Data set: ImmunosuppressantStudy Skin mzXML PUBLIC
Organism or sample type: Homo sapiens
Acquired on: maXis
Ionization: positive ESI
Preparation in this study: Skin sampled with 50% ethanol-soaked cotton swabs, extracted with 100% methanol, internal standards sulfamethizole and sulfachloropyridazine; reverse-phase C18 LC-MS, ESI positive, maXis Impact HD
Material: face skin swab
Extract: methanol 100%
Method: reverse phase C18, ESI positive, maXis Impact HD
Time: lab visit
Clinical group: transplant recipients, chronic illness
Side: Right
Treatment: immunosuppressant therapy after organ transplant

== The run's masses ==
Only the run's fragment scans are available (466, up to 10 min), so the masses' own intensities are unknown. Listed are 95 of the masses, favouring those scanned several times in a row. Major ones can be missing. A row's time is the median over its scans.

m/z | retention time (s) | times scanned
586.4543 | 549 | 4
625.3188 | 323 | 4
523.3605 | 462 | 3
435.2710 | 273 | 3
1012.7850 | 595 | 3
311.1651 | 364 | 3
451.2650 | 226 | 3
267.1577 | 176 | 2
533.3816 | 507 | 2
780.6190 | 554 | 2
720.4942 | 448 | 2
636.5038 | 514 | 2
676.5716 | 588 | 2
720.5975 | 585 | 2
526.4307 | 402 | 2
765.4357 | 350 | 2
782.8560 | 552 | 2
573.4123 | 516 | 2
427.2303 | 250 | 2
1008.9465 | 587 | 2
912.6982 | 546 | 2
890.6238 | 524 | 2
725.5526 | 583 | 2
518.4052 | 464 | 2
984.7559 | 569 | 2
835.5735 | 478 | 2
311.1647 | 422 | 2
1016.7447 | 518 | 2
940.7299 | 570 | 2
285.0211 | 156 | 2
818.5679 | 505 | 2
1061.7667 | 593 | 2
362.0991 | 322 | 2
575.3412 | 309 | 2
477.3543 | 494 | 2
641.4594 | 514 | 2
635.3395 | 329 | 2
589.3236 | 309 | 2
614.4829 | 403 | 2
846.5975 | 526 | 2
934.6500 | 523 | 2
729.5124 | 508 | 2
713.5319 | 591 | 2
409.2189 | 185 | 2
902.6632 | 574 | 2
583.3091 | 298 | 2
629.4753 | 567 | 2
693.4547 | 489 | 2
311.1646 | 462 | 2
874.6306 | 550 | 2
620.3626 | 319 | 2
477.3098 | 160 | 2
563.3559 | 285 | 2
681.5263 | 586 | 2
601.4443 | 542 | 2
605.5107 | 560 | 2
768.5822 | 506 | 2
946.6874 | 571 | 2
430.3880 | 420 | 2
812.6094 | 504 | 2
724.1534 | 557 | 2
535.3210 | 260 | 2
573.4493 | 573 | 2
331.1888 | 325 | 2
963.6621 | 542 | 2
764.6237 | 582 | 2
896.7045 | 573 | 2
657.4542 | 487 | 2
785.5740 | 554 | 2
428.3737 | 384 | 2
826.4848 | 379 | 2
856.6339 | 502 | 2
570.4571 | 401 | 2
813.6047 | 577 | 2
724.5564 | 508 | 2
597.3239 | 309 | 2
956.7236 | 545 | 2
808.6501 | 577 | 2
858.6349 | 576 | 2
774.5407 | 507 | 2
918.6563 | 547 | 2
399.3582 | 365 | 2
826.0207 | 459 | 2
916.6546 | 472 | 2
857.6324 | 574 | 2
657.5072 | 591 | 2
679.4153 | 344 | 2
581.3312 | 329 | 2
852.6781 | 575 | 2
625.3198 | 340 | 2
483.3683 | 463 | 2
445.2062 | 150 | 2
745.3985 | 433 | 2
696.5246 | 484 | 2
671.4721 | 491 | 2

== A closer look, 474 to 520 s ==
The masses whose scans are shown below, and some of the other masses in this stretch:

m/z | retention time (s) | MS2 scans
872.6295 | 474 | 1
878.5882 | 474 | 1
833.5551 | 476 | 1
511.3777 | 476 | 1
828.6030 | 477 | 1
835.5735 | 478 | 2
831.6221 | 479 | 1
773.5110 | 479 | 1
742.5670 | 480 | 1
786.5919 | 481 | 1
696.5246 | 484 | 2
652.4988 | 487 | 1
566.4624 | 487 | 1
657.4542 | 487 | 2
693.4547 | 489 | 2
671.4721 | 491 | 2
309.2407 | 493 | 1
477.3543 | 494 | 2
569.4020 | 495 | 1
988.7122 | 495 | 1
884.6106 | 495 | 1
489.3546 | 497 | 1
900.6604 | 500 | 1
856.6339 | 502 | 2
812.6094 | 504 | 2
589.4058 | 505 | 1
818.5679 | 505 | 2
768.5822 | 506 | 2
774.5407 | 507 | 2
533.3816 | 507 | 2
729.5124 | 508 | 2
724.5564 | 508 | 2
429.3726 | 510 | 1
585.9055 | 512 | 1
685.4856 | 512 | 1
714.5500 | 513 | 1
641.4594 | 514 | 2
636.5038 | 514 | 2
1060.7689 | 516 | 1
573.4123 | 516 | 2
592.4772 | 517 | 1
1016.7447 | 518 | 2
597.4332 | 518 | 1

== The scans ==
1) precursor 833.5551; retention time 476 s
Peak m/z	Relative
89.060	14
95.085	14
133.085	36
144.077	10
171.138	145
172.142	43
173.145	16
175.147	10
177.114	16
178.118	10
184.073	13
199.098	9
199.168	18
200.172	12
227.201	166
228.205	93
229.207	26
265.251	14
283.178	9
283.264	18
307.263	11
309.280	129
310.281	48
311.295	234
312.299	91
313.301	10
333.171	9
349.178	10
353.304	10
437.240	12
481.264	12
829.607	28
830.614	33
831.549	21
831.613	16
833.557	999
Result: Tentatively CCCCCCCCCCCC(=O)OCCOCCOCCOCCOCCOCCOCCOCCOCCOCCOCCOC(=O)CCCCCCC or a related isomer (C42H82O14, [M+Na]+). Another ion of the same compound would help confirm this. Estimated probability 0.58.

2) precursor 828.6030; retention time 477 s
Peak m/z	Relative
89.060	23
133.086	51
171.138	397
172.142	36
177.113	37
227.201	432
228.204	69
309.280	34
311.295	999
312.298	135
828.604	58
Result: Appears at about the same time as scan 1, and the two masses fit one molecule, C42H82O14, as [M+Na]+ there and [M+NH4]+ here. Tentatively CCCCCCCCCCCC(=O)OCCOCCOCCOCCOCCOCCOCCOCCOCCOCCOCCOC(=O)CCCCCCC or a related isomer (C42H82O14, [M+NH4]+). Estimated probability 0.64.

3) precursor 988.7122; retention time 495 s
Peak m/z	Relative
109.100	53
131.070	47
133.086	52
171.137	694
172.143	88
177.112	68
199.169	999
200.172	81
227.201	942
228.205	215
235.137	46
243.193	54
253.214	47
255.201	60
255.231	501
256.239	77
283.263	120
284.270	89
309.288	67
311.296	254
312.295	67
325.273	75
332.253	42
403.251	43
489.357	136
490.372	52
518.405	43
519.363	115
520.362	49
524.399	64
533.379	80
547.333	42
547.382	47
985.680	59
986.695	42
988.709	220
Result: Ion formula probably C50H102NO17+. Estimated probability 0.75.
Candidates for C50H98O17 [M+NH4]+, with the chance of each: 0.16 CCCCCCCCCCCC(=O)OCCOCCOCCOCCOCCOCCOCCOCCOCCOCCOCCOCCOCCOCCOC(=O)CCCCCCCCC (in silico); 0.84 other

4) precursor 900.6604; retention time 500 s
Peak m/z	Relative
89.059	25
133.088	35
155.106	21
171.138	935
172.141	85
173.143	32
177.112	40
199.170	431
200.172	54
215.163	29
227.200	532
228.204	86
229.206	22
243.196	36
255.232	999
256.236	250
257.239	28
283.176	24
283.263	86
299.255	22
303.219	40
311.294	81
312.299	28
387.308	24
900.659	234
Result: Ion C46H94NO15+, likely [M+NH4]+ of C46H90O15; structure open. Estimated probability 0.89.
Candidates for C46H90O15 [M+NH4]+, with the chance of each: 0.22 CCCCCCCCCCCCCC(=O)OCCOCCOCCOCCOCCOCCOCCOCCOCCOCCOCCOCCOC(=O)CCCCCCC (in silico); 0.78 other

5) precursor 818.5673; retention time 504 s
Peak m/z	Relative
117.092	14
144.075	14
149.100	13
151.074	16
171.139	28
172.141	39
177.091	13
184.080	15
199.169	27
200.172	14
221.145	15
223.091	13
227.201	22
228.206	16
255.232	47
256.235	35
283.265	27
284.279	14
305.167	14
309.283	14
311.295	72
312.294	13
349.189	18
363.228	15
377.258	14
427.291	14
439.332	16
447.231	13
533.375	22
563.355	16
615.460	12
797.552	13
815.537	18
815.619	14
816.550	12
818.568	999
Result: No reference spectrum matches. Formula: undetermined. Fragments with one fitting formula: 171.139 C10H19O2+, 117.092 C6H13O2+.

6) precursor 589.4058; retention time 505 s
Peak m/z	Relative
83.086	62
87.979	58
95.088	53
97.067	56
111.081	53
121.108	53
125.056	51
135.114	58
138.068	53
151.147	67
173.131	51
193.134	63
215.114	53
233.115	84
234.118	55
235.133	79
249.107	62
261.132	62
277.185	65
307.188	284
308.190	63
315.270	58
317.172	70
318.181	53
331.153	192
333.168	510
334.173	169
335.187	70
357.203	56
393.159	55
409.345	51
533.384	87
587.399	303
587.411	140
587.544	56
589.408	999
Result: Ion formula probably C35H57O7+. This scan alone may not settle the call.

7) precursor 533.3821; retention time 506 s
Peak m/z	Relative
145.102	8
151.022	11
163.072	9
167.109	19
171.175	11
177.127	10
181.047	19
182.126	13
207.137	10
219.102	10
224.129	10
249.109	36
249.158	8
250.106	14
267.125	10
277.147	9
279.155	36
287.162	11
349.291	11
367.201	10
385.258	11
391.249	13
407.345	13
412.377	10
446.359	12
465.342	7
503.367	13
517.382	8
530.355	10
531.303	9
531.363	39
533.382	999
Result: Ion formula probably C30H54NaO6+. Another ion of the same compound would help confirm this.

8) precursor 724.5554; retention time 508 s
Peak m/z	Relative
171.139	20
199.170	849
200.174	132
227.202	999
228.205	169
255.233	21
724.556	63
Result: Likely CCCCCCCCCCCC(=O)OCCOCCOCCOCCOCCOCCOCCOCCOC(=O)CCCCCCCCC or a close isomer (C38H74O11, [M+NH4]+). Estimated probability 0.72.

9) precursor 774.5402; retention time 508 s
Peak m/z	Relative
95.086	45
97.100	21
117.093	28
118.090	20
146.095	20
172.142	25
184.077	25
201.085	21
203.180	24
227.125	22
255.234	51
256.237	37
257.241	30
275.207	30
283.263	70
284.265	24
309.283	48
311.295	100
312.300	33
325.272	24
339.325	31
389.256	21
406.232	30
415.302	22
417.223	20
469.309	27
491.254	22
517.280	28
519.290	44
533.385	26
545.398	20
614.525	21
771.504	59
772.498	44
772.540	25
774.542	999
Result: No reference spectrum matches. Formula: undetermined. Fragments with one fitting formula: 97.100 C7H13+, 95.086 C7H11+.

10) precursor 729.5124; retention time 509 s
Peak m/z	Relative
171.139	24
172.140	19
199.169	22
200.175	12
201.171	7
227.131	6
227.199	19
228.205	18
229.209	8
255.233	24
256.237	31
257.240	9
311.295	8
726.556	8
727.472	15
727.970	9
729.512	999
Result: Elutes with scan 8, and the two masses fit one molecule, C38H74O11, as [M+NH4]+ there and [M+Na]+ here. The ion is then C38H74NaO11+.

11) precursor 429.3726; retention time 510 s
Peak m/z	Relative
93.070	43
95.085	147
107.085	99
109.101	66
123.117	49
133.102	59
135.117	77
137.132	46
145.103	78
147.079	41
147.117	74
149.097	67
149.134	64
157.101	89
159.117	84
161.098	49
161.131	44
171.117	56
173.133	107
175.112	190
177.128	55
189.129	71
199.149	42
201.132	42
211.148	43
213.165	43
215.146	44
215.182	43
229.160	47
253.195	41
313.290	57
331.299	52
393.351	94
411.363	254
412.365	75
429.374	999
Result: Ion C29H49O2+, likely [M+H]+ of C29H48O2; structure open. Estimated probability 0.89.
Candidates for C29H48O2 [M+H]+, with the chance of each: 0.18 CCC(CCC(C)C1CCC2C3C(=O)C=C4CC(O)CCC4(C)C3CCC12C)C(C)C; 0.06 CCC(CCC(C)C1CCC2C3C(C=O)=C4CC(O)CCC4(C)C3CCC12C)C(C)C; 0.76 other

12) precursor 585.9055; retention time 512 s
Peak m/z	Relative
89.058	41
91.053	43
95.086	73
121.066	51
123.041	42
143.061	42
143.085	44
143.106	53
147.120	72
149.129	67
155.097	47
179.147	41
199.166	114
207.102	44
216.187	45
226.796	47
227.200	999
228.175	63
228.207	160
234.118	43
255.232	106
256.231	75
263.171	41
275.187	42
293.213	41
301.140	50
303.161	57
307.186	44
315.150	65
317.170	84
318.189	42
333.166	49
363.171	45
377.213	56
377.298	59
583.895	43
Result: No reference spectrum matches. Formula: undetermined. Fragments with one fitting formula: 121.066 C8H9O+, 95.086 C7H11+.

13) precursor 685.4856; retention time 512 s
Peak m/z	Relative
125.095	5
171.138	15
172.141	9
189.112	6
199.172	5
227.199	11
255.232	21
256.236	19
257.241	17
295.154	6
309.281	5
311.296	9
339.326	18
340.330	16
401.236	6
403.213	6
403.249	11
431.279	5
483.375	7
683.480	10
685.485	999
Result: The ion is C36H70NaO10+. Another ion of the same compound would help confirm this.

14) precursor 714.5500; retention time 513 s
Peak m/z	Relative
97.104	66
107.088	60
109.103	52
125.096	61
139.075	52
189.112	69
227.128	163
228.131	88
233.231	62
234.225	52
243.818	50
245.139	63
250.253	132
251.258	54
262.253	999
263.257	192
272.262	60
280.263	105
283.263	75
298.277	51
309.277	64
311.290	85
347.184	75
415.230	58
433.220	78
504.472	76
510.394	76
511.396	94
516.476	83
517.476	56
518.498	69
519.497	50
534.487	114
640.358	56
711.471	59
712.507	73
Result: A weak lead: HexCer 34:2;O3, C40H75NO9, [M+H]+. Estimated probability 0.58.

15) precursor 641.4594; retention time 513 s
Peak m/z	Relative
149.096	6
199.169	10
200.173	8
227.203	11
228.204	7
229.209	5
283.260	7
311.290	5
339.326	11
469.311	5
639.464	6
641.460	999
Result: The ion is C34H66NaO9+. Another ion of the same compound would help confirm this.

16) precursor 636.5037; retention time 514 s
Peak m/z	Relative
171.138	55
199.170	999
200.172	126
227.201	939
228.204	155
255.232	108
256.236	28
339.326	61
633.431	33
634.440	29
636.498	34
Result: Likely CCCCCCCCCCCC(=O)OCCOCCOCCOCCOCCOCCOC(=O)CCCCCCCCC or a close isomer (C34H66O9, [M+NH4]+). Estimated probability 0.73.

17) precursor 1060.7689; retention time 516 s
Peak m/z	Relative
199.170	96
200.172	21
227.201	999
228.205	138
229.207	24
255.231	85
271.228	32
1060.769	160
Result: Ion C54H110NO18+, likely [M+NH4]+ of C54H106O18; structure open. Estimated probability 0.74.
Candidates for C54H106O18 [M+NH4]+, with the chance of each: 0.12 CCCCCCCCCCCC(=O)OCCOCCOCCOCCOCCOCCOCCOCCOCCOCCOCCOCCOCCOCCOCCOC(=O)CCCCCCCCCCC (in silico); 0.05 CCCCCCCCCCCCCC(=O)OCCOCCOCCOCCOCCOCCOCCOCCOCCOCCOCCOCCOCCOCCOCCOC(=O)CCCCCCCCC (in silico); 0.83 other

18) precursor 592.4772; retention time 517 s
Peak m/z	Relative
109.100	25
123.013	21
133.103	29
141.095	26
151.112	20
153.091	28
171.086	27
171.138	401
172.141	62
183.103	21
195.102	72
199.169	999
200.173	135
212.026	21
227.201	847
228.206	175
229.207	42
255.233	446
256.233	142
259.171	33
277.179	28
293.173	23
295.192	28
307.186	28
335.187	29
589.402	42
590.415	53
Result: Ion C32H66NO8+, likely [M+NH4]+ of C32H62O8; structure open. This scan alone may not settle the call. Estimated probability 0.87.
Candidates for C32H62O8 [M+NH4]+, with the chance of each: 0.16 CCCCCCCCCCCCCC(=O)OCCOCCOCCOCCOCCOC(=O)CCCCCCC (in silico); 0.03 CCCCCCCCCCCC(=O)OCCOCCOCCOCCOCCOC(=O)CCCCCCCCC; 0.81 other

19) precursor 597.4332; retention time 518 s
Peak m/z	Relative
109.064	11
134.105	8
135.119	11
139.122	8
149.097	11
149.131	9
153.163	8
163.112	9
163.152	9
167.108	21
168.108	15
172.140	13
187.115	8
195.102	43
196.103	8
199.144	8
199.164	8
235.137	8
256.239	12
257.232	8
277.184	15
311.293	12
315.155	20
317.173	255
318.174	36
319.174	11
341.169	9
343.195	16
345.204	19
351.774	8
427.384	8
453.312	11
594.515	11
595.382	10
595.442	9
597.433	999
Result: Appears at about the same time as scan 18, and the two masses fit one molecule, C32H62O8, as [M+NH4]+ there and [M+Na]+ here. So this ion is probably C32H62NaO8+.

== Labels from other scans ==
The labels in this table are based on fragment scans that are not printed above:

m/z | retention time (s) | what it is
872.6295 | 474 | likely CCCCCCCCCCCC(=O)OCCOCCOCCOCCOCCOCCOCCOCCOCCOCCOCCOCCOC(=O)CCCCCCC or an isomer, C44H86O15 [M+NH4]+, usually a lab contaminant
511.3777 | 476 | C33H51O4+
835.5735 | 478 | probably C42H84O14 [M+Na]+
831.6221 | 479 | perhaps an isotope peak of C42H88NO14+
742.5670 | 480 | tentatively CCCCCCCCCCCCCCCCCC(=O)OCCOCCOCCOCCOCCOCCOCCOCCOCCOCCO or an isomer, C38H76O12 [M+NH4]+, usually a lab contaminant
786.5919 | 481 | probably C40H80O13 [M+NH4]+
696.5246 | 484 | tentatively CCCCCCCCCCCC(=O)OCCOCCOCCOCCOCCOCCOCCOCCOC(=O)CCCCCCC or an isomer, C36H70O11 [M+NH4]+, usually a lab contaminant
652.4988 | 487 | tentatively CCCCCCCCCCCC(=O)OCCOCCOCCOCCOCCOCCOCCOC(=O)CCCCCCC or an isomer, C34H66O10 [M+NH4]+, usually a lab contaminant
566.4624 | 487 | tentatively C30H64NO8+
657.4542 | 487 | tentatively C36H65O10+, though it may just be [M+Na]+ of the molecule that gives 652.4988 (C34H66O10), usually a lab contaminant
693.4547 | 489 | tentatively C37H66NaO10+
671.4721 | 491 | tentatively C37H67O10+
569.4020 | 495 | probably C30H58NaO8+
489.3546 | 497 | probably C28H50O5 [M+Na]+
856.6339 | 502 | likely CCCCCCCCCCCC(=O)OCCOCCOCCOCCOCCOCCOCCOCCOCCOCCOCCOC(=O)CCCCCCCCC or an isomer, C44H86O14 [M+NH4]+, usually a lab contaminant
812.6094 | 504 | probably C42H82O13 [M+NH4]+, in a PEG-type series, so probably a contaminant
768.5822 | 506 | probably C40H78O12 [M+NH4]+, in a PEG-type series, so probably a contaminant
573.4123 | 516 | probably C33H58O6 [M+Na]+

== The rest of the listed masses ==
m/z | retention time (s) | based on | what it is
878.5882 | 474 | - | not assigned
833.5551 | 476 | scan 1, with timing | probably [M+Na]+ of the molecule that gives 828.6030 (C42H82O14), usually a lab contaminant
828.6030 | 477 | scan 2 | tentatively CCCCCCCCCCCC(=O)OCCOCCOCCOCCOCCOCCOCCOCCOCCOCCOCCOC(=O)CCCCCCC or an isomer, C42H82O14 [M+NH4]+, usually a lab contaminant
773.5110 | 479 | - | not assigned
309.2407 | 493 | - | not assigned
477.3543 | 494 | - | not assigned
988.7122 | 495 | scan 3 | tentatively C50H102NO17+
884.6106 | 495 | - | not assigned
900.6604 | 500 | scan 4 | probably C46H90O15 [M+NH4]+, in a PEG-type series, so probably a contaminant
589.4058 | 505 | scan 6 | tentatively C35H57O7+
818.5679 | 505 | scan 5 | not assigned
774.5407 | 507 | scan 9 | not assigned
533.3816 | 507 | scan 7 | tentatively C30H54NaO6+
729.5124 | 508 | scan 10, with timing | probably [M+Na]+ of the molecule that gives 724.5564 (C38H74O11), usually a lab contaminant
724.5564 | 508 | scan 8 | likely CCCCCCCCCCCC(=O)OCCOCCOCCOCCOCCOCCOCCOCCOC(=O)CCCCCCCCC or an isomer, C38H74O11 [M+NH4]+, usually a lab contaminant
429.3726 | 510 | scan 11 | probably C29H48O2 [M+H]+
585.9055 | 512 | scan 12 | not assigned
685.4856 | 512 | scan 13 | probably C36H70NaO10+
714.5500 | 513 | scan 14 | tentatively HexCer 34:2;O3, C40H75NO9 [M+H]+
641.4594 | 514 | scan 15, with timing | probably [M+Na]+ of the molecule that gives 636.5038 (C34H66O9), usually a lab contaminant
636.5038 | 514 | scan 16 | likely CCCCCCCCCCCC(=O)OCCOCCOCCOCCOCCOCCOC(=O)CCCCCCCCC or an isomer, C34H66O9 [M+NH4]+, usually a lab contaminant
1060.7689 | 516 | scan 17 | probably C54H106O18 [M+NH4]+
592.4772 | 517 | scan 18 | probably C32H62O8 [M+NH4]+, in a PEG-type series, so probably a contaminant
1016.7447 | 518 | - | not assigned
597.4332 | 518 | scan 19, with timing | probably [M+Na]+ of the molecule that gives 592.4772 (C32H62O8), in a PEG-type series, so probably a contaminant

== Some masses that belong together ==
- At 477 s, 2 masses probably come from one molecule, tentatively CCCCCCCCCCCC(=O)OCCOCCOCCOCCOCCOCCOCCOCCOCCOCCOCCOC(=O)CCCCCCC or an isomer (C42H82O14), usually a lab contaminant: 828.6030 [M+NH4]+ and 833.5551 [M+Na]+.
- At 508 s, 2 masses probably come from one molecule, likely CCCCCCCCCCCC(=O)OCCOCCOCCOCCOCCOCCOCCOCCOC(=O)CCCCCCCCC or an isomer (C38H74O11), usually a lab contaminant: 724.5564 [M+NH4]+ and 729.5124 [M+Na]+.
- At 514 s, 2 masses probably come from one molecule, likely CCCCCCCCCCCC(=O)OCCOCCOCCOCCOCCOCCOC(=O)CCCCCCCCC or an isomer (C34H66O9), usually a lab contaminant: 636.5038 [M+NH4]+ and 641.4594 [M+Na]+.
- At 517 s, 2 masses probably come from one molecule, C32H62O8, in a PEG-type series, so probably a contaminant: 592.4772 [M+NH4]+ and 597.4332 [M+Na]+.